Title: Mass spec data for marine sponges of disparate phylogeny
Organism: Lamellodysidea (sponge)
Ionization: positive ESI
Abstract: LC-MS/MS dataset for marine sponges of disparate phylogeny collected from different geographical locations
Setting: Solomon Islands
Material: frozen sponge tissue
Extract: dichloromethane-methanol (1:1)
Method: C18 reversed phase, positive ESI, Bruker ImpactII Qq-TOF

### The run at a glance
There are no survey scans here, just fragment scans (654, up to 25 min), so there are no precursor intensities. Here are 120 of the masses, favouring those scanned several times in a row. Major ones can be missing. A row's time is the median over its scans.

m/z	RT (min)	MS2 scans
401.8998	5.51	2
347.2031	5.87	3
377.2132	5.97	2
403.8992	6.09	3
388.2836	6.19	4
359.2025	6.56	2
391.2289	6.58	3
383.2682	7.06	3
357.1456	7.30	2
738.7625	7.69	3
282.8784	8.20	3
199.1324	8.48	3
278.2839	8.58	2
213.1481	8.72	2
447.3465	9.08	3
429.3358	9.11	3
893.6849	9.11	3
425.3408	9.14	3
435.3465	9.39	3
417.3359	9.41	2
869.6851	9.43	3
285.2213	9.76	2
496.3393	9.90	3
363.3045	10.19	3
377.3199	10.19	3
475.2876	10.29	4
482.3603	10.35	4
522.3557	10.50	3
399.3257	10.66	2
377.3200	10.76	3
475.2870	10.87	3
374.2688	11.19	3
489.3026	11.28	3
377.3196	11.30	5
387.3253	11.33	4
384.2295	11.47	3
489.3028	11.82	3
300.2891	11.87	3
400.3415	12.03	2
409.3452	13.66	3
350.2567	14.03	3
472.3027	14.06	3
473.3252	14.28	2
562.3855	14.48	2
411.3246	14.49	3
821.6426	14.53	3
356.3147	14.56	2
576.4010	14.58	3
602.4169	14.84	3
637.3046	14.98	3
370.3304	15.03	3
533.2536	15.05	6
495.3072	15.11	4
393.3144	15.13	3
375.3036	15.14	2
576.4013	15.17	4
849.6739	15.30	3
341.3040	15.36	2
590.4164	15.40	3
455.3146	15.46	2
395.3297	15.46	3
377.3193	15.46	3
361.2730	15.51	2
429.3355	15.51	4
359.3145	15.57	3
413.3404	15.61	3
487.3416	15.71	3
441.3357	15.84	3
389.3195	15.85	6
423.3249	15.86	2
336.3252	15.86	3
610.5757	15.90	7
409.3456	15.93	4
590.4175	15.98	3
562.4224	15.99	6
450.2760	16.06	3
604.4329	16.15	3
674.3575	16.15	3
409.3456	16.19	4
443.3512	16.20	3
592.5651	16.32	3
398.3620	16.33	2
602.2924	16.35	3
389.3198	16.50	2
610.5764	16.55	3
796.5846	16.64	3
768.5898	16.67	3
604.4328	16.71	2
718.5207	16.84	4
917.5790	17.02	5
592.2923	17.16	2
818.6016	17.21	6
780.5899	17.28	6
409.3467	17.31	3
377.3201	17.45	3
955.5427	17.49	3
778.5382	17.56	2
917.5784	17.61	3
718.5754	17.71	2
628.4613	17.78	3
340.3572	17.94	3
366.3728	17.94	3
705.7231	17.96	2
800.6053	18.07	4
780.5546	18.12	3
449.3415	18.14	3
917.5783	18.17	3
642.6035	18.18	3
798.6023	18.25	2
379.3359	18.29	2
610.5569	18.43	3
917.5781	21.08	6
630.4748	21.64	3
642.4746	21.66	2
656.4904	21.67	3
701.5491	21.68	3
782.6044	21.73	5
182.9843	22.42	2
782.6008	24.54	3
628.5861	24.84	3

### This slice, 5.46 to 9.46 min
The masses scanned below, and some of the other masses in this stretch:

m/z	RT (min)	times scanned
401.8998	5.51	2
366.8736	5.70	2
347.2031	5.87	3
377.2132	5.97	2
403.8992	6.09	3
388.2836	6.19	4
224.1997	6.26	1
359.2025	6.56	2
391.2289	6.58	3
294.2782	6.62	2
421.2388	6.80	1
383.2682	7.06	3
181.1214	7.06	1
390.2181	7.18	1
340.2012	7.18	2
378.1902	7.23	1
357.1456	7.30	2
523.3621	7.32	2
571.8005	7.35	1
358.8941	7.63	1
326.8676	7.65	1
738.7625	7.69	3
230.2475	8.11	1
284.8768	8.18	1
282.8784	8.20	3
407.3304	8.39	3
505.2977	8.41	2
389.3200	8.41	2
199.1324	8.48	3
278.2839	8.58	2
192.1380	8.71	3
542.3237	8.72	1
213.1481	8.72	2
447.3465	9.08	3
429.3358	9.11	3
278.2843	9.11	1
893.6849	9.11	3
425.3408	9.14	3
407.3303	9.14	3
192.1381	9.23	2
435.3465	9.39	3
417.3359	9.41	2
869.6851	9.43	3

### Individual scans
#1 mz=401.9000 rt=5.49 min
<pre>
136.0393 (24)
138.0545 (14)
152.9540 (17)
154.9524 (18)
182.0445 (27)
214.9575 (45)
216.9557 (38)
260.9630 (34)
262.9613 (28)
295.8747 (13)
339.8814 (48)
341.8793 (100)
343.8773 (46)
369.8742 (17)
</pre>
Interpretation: Likely inorganic or metal-containing ion. Estimated probability 0.80.

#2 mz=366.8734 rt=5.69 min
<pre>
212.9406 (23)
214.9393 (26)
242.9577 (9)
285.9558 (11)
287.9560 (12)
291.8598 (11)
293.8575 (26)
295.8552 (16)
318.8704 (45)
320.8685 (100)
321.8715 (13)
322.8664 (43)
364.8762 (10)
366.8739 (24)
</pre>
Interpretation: Neutral losses: CH2O2 to 320.8685, CH4S to 318.8704. No formula scored well. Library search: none.

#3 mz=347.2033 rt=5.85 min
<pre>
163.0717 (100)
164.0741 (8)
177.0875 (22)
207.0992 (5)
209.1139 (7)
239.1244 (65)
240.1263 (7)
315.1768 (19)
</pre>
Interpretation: Tentatively COCNc1nc(N(COC)COC)nc(N(COC)COC)n1 (C13H26N6O5, [M+H]+). Estimated probability 0.69. Likely class: Triazines.
Chance of each structure for C13H26N6O5 [M+H]+: COCNc1nc(N(COC)COC)nc(N(COC)COC)n1: 69% | none of these: 31%
Annotated peaks: 209.1139 C7H17N2O5+ | 315.1768 C12H23N6O4+

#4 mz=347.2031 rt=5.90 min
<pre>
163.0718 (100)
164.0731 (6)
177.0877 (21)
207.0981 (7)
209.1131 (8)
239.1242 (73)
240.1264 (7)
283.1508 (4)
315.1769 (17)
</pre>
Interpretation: Tentatively COCNc1nc(N(COC)COC)nc(N(COC)COC)n1 (C13H26N6O5, [M+H]+). Estimated probability 0.69. Likely class: Triazines.
Chance of each structure for C13H26N6O5 [M+H]+: COCNc1nc(N(COC)COC)nc(N(COC)COC)n1: 69% | none of these: 31%
Annotated peaks: 207.0981 C7H15N2O5+ | 209.1131 C7H17N2O5+ | 315.1769 C12H23N6O4+

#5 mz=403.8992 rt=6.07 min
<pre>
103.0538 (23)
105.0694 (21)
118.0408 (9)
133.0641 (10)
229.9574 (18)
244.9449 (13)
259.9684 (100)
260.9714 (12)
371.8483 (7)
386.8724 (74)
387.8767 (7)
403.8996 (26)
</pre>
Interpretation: Likely inorganic or metal-containing ion. Estimated probability 0.80.

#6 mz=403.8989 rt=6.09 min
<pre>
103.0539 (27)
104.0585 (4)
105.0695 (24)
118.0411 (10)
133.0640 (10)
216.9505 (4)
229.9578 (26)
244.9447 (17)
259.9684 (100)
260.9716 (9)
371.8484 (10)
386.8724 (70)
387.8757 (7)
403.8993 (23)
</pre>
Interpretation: Likely inorganic or metal-containing ion. Estimated probability 0.80.

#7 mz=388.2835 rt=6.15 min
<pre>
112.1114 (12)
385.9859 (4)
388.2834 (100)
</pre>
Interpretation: Composition C24H38NO3+; not identified further. This scan alone may not settle the call. Estimated probability 0.98.
Annotated peaks: 112.1114 C7H14N+ | 388.2834 C24H38NO3+ (precursor)

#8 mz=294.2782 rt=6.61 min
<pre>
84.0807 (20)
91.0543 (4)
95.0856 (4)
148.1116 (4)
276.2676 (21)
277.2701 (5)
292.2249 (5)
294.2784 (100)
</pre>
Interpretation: Ion C19H36NO+, likely [M+H]+ of C19H35NO; structure open. Estimated probability 0.90.
Chance of each structure for C19H35NO [M+H]+: 1,1-dicyclohexyl-3-pyrrolidin-1-ylpropan-1-ol, OC(CCN1CCCC1)(C1CCCCC1)C1CCCCC1: 13% | CCC(O)C(C)CCC(C)C=C1CC(C)C2CCCN2C1: 5% | CCCCC(C=C1CN2CCCC2C(C)(O)C1)CCCC: 5% | CCCC(C)CCC(C)C=C1CN2CCCC2C(C)(O)C1 (in silico): 3% | none of these: 74%
Annotated peaks: 84.0807 C5H10N+ | 91.0543 C7H7+ | 95.0856 C7H11+ | 148.1116 C10H14N+ | 276.2676 C19H34N+ | 294.2784 C19H36NO+ (precursor)

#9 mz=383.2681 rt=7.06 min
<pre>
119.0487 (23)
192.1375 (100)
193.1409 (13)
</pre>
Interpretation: Composition C24H35N2O2+; not identified further. Estimated probability 1.00. Likely class: Benzene and substituted derivatives.
Annotated peaks: 119.0487 C8H7O+ | 192.1375 C12H18NO+

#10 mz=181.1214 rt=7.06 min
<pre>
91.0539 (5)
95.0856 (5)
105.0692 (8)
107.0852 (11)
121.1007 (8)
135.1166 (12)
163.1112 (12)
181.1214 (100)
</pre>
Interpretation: C11H16O2, [M+H]+: Dihydroactinidiolide or an isomer (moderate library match). CC1(C)CCCC2(C)OC(=O)C=C12.
Annotated peaks: 91.0539 C7H7+ | 95.0856 C7H11+ | 105.0692 C8H9+ | 107.0852 C8H11+ | 121.1007 C9H13+ | 135.1166 C10H15+ | 163.1112 C11H15O+ | 181.1214 C11H17O2+ (precursor)

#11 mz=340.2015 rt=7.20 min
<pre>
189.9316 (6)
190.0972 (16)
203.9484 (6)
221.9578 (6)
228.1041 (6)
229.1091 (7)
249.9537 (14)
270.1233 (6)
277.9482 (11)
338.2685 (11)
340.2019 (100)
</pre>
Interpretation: Tentative composition C20H26N3O2+. This scan alone may not settle the call.

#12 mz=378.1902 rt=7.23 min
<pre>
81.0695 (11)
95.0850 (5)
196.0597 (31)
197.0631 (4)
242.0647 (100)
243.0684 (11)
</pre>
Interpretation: Tentative composition C20H28NO6+. Estimated probability 0.86.
Annotated peaks: 81.0695 C6H9+ | 95.0850 C7H11+ | 196.0597 C9H10NO4+ | 242.0647 C10H12NO6+

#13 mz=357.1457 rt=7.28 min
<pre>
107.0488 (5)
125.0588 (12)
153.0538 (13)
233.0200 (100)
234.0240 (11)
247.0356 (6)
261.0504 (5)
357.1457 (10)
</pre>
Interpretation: Tentative formulas, best first: C22H22NaO3+, score 0.11. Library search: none.

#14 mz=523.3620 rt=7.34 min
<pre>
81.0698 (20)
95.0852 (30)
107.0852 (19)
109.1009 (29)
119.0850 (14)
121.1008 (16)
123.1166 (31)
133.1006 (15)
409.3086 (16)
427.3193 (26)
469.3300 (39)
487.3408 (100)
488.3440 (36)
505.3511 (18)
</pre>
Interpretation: Composition C30H51O7+; not identified further. Estimated probability 1.00.
Annotated peaks: 81.0698 C6H9+ | 95.0852 C7H11+ | 107.0852 C8H11+ | 109.1009 C8H13+ | 119.0850 C9H11+ | 121.1008 C9H13+ | 123.1166 C9H15+ | 133.1006 C10H13+ | 409.3086 C28H41O2+ | 427.3193 C28H43O3+ | 469.3300 C30H45O4+ | 487.3408 C30H47O5+ | 505.3511 C30H49O6+

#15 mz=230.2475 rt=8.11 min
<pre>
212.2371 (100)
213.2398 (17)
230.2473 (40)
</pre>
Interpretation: Ion C14H32NO+, likely [M+H]+ of C14H31NO; structure open. Estimated probability 0.97.
Annotated peaks: 212.2371 C14H30N+ | 230.2473 C14H32NO+ (precursor)

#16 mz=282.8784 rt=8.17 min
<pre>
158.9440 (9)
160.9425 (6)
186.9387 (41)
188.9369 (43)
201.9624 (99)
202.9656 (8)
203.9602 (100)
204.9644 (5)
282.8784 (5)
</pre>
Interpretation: Likely inorganic or metal-containing ion. Estimated probability 0.80.

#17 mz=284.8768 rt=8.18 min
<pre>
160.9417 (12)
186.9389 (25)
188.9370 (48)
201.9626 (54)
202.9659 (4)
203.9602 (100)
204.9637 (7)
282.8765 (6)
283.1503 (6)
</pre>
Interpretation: Likely inorganic or metal-containing ion. Estimated probability 0.65.

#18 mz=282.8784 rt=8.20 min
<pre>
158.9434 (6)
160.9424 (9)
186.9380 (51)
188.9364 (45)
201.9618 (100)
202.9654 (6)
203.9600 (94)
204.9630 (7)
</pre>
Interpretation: Likely inorganic or metal-containing ion. Estimated probability 0.80.

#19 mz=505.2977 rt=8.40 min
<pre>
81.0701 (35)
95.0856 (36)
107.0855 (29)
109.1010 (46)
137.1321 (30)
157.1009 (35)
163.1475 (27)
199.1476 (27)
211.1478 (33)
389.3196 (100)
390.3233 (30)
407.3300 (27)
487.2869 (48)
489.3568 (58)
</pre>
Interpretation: Neutral losses: H2O to 487.2869. By mass alone: 163.1475 C12H19+, 157.1009 C12H13+, 137.1321 C10H17+, 109.1010 C8H13+, 107.0855 C8H11+, 95.0856 C7H11+, 81.0701 C6H9+. No formula scored well. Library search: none.

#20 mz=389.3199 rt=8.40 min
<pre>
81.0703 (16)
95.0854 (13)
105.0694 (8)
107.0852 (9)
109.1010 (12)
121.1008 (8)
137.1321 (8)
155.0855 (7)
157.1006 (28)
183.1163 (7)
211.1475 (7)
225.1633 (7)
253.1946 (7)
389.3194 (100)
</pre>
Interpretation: Tentative composition C29H41+. Estimated probability 0.70.
Annotated peaks: 81.0703 C6H9+ | 95.0854 C7H11+ | 105.0694 C8H9+ | 107.0852 C8H11+ | 109.1010 C8H13+ | 121.1008 C9H13+ | 137.1321 C10H17+ | 155.0855 C12H11+ | 157.1006 C12H13+ | 183.1163 C14H15+ | 211.1475 C16H19+ | 225.1633 C17H21+ | 253.1946 C19H25+ | 389.3194 C29H41+ (precursor)

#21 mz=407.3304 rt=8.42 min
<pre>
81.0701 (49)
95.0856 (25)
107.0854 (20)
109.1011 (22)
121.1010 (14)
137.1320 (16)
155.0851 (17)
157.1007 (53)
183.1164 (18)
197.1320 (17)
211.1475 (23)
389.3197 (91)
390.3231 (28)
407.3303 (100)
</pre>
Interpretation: Tentative composition C29H43O+. Estimated probability 0.78.
Annotated peaks: 81.0701 C6H9+ | 95.0856 C7H11+ | 107.0854 C8H11+ | 109.1011 C8H13+ | 121.1010 C9H13+ | 137.1320 C10H17+ | 155.0851 C12H11+ | 157.1007 C12H13+ | 183.1164 C14H15+ | 197.1320 C15H17+ | 211.1475 C16H19+ | 389.3197 C29H41+ | 407.3303 C29H43O+ (precursor)

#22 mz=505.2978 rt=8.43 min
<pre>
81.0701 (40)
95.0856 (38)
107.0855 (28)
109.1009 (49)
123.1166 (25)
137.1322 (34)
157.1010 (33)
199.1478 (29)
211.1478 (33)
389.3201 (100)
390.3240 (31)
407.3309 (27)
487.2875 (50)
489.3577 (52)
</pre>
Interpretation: Neutral losses: H2O to 487.2875. By mass alone: 157.1010 C12H13+, 137.1322 C10H17+, 123.1166 C9H15+, 109.1009 C8H13+, 107.0855 C8H11+, 95.0856 C7H11+, 81.0701 C6H9+. No formula scored well. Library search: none.

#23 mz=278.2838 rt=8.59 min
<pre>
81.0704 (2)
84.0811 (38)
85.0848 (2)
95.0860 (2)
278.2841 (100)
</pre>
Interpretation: Composition C19H36N+; not identified further. Estimated probability 1.00.
Chance of each structure for C19H35N [M+H]+: Perhexiline, C1CCC(C(CC2CCCCN2)C2CCCCC2)CC1: 18% | C=CCCCCCCCC1CCC2CCCCC(C)N12: 8% | 277D 2,5-Pyrrolidine trans, C=CCCCCCCCC1CCC(CCCCC=C)N1: 5% | none of these: 69%
Annotated peaks: 81.0704 C6H9+ | 84.0811 C5H10N+ | 95.0860 C7H11+ | 278.2841 C19H36N+ (precursor)

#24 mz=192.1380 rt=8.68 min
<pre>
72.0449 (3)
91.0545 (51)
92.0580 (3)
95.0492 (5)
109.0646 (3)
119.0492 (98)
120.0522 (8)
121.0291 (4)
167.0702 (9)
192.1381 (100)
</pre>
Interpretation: Composition C12H18NO+; not identified further. Estimated probability 1.00. Likely class: Benzene and substituted derivatives.
Annotated peaks: 91.0545 C7H7+ | 95.0492 C6H7O+ | 119.0492 C8H7O+ | 192.1381 C12H18NO+ (precursor)

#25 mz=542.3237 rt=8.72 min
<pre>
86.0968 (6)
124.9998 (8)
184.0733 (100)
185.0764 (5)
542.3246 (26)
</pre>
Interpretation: Composition C28H49NO7P+; not identified further. Estimated probability 1.00.
Annotated peaks: 86.0968 C5H12N+ | 124.9998 C2H6O4P+ | 184.0733 C5H15NO4P+ | 542.3246 C28H49NO7P+ (precursor)

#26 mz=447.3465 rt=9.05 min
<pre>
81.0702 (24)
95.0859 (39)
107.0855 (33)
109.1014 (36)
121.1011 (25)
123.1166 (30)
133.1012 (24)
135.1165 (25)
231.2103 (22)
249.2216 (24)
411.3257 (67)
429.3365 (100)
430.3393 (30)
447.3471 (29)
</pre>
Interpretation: Composition C28H47O4+; not identified further. Estimated probability 1.00. Likely class: Steroids and steroid derivatives.
Annotated peaks: 81.0702 C6H9+ | 95.0859 C7H11+ | 107.0855 C8H11+ | 109.1014 C8H13+ | 121.1011 C9H13+ | 123.1166 C9H15+ | 133.1012 C10H13+ | 135.1165 C10H15+ | 231.2103 C17H27+ | 249.2216 C17H29O+ | 411.3257 C28H43O2+ | 429.3365 C28H45O3+ | 447.3471 C28H47O4+ (precursor)

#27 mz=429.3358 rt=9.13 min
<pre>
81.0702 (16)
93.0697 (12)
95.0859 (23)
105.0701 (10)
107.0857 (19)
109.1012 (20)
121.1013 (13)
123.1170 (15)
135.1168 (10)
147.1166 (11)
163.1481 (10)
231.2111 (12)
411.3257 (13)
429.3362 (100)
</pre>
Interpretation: Composition C28H45O3+; not identified further. Estimated probability 1.00.
Annotated peaks: 81.0702 C6H9+ | 93.0697 C7H9+ | 95.0859 C7H11+ | 105.0701 C8H9+ | 107.0857 C8H11+ | 109.1012 C8H13+ | 121.1013 C9H13+ | 123.1170 C9H15+ | 135.1168 C10H15+ | 147.1166 C11H15+ | 163.1481 C12H19+ | 231.2111 C17H27+ | 411.3257 C28H43O2+ | 429.3362 C28H45O3+ (precursor)

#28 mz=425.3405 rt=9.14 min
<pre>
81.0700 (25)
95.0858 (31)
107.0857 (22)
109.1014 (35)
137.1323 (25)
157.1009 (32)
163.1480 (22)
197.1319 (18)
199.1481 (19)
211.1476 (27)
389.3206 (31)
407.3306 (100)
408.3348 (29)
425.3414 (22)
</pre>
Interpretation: Composition C29H45O2+; not identified further. Estimated probability 1.00.
Annotated peaks: 81.0700 C6H9+ | 95.0858 C7H11+ | 107.0857 C8H11+ | 109.1014 C8H13+ | 137.1323 C10H17+ | 157.1009 C12H13+ | 163.1480 C12H19+ | 197.1319 C15H17+ | 199.1481 C15H19+ | 211.1476 C16H19+ | 389.3206 C29H41+ | 407.3306 C29H43O+ | 425.3414 C29H45O2+ (precursor)

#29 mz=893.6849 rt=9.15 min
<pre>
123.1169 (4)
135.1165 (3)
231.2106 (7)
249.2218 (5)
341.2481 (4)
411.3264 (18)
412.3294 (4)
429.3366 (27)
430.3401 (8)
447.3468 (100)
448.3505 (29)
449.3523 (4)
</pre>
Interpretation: Composition C56H93O8+; not identified further. Estimated probability 0.96. Likely class: Steroids and steroid derivatives.
Annotated peaks: 231.2106 C17H27+ | 249.2218 C17H29O+ | 411.3264 C28H43O2+ | 429.3366 C28H45O3+ | 447.3468 C28H47O4+

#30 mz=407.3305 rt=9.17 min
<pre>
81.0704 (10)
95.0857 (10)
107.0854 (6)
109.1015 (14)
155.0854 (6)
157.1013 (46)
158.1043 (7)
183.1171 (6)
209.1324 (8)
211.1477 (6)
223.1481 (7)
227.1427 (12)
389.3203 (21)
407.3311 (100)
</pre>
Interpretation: Tentative composition C29H43O+. Estimated probability 0.78.
Annotated peaks: 81.0704 C6H9+ | 95.0857 C7H11+ | 107.0854 C8H11+ | 109.1015 C8H13+ | 155.0854 C12H11+ | 157.1013 C12H13+ | 183.1171 C14H15+ | 209.1324 C16H17+ | 211.1477 C16H19+ | 223.1481 C17H19+ | 227.1427 C16H19O+ | 389.3203 C29H41+ | 407.3311 C29H43O+ (precursor)

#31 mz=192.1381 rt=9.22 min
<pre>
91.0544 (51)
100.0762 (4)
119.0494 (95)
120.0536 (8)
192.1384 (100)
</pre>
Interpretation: Composition C12H18NO+; not identified further. Estimated probability 1.00. Likely class: Benzene and substituted derivatives.
Annotated peaks: 91.0544 C7H7+ | 119.0494 C8H7O+ | 192.1384 C12H18NO+ (precursor)

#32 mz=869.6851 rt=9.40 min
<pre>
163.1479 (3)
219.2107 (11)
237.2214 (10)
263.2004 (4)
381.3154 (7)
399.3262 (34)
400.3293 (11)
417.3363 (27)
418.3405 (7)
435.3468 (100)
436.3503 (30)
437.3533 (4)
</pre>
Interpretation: Composition C54H93O8+; not identified further. Estimated probability 0.97.
Annotated peaks: 219.2107 C16H27+ | 237.2214 C16H29O+ | 263.2004 C17H27O2+ | 381.3154 C27H41O+ | 399.3262 C27H43O2+ | 417.3363 C27H45O3+ | 435.3468 C27H47O4+

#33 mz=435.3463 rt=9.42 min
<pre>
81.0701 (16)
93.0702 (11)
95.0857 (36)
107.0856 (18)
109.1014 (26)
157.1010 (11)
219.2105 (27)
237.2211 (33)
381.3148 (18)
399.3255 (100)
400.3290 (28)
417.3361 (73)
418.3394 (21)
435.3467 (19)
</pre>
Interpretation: Composition C27H47O4+; not identified further. Estimated probability 1.00.
Annotated peaks: 81.0701 C6H9+ | 93.0702 C7H9+ | 95.0857 C7H11+ | 107.0856 C8H11+ | 109.1014 C8H13+ | 157.1010 C12H13+ | 219.2105 C16H27+ | 237.2211 C16H29O+ | 381.3148 C27H41O+ | 399.3255 C27H43O2+ | 417.3361 C27H45O3+ | 435.3467 C27H47O4+ (precursor)

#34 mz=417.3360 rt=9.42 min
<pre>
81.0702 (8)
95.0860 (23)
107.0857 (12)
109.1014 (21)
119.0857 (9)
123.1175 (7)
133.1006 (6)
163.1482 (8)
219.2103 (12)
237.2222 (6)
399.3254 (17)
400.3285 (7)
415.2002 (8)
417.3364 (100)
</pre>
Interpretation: Composition C27H45O3+; not identified further. Estimated probability 1.00.
Annotated peaks: 81.0702 C6H9+ | 95.0860 C7H11+ | 107.0857 C8H11+ | 109.1014 C8H13+ | 119.0857 C9H11+ | 123.1175 C9H15+ | 133.1006 C10H13+ | 163.1482 C12H19+ | 219.2103 C16H27+ | 237.2222 C16H29O+ | 399.3254 C27H43O2+ | 417.3364 C27H45O3+ (precursor)

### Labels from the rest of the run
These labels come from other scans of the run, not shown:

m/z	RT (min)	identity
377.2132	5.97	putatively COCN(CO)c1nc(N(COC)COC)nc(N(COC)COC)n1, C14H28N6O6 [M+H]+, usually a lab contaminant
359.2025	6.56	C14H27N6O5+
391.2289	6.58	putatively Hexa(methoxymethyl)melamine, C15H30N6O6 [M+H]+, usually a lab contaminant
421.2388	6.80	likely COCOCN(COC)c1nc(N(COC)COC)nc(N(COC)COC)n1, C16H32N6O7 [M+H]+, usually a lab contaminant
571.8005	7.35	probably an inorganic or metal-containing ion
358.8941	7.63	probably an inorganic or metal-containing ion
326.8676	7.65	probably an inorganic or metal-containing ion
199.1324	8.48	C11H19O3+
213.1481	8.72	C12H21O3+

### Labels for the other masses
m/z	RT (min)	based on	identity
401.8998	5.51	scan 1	probably an inorganic or metal-containing ion
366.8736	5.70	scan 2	unlabelled
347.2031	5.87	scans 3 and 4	tentatively COCNc1nc(N(COC)COC)nc(N(COC)COC)n1, C13H26N6O5 [M+H]+, usually a lab contaminant
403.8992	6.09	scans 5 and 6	probably an inorganic or metal-containing ion
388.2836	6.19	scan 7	probably C24H38NO3+
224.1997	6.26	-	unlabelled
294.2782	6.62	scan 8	probably C19H35NO [M+H]+
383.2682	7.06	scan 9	C24H35N2O2+
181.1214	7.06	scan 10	tentatively Dihydroactinidiolide or an isomer, C11H16O2 [M+H]+
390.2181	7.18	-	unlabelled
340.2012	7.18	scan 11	tentatively C20H26N3O2+
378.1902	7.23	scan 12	tentatively C20H28NO6+
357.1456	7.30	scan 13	unlabelled
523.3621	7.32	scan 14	C30H51O7+
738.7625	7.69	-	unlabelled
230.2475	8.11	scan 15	probably C14H31NO [M+H]+
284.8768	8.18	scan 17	probably an inorganic or metal-containing ion
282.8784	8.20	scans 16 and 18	probably an inorganic or metal-containing ion
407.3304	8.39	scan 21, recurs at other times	tentatively C29H43O+ (perhaps background, or a peak's tail)
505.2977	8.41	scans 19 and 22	unlabelled
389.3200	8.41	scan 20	tentatively C29H41+
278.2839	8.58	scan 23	C19H36N+
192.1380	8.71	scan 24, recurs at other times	C12H18NO+ (perhaps background, or a peak's tail)
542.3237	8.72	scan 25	C28H49NO7P+
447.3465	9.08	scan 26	C28H47O4+
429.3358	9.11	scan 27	C28H45O3+
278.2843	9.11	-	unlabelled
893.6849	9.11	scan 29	C56H93O8+
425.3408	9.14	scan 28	C29H45O2+
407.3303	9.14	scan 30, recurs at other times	tentatively C29H43O+ (perhaps background, or a peak's tail)
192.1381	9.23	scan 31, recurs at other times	C12H18NO+ (perhaps background, or a peak's tail)
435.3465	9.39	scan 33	C27H47O4+
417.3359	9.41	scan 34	C27H45O3+
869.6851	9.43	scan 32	C54H93O8+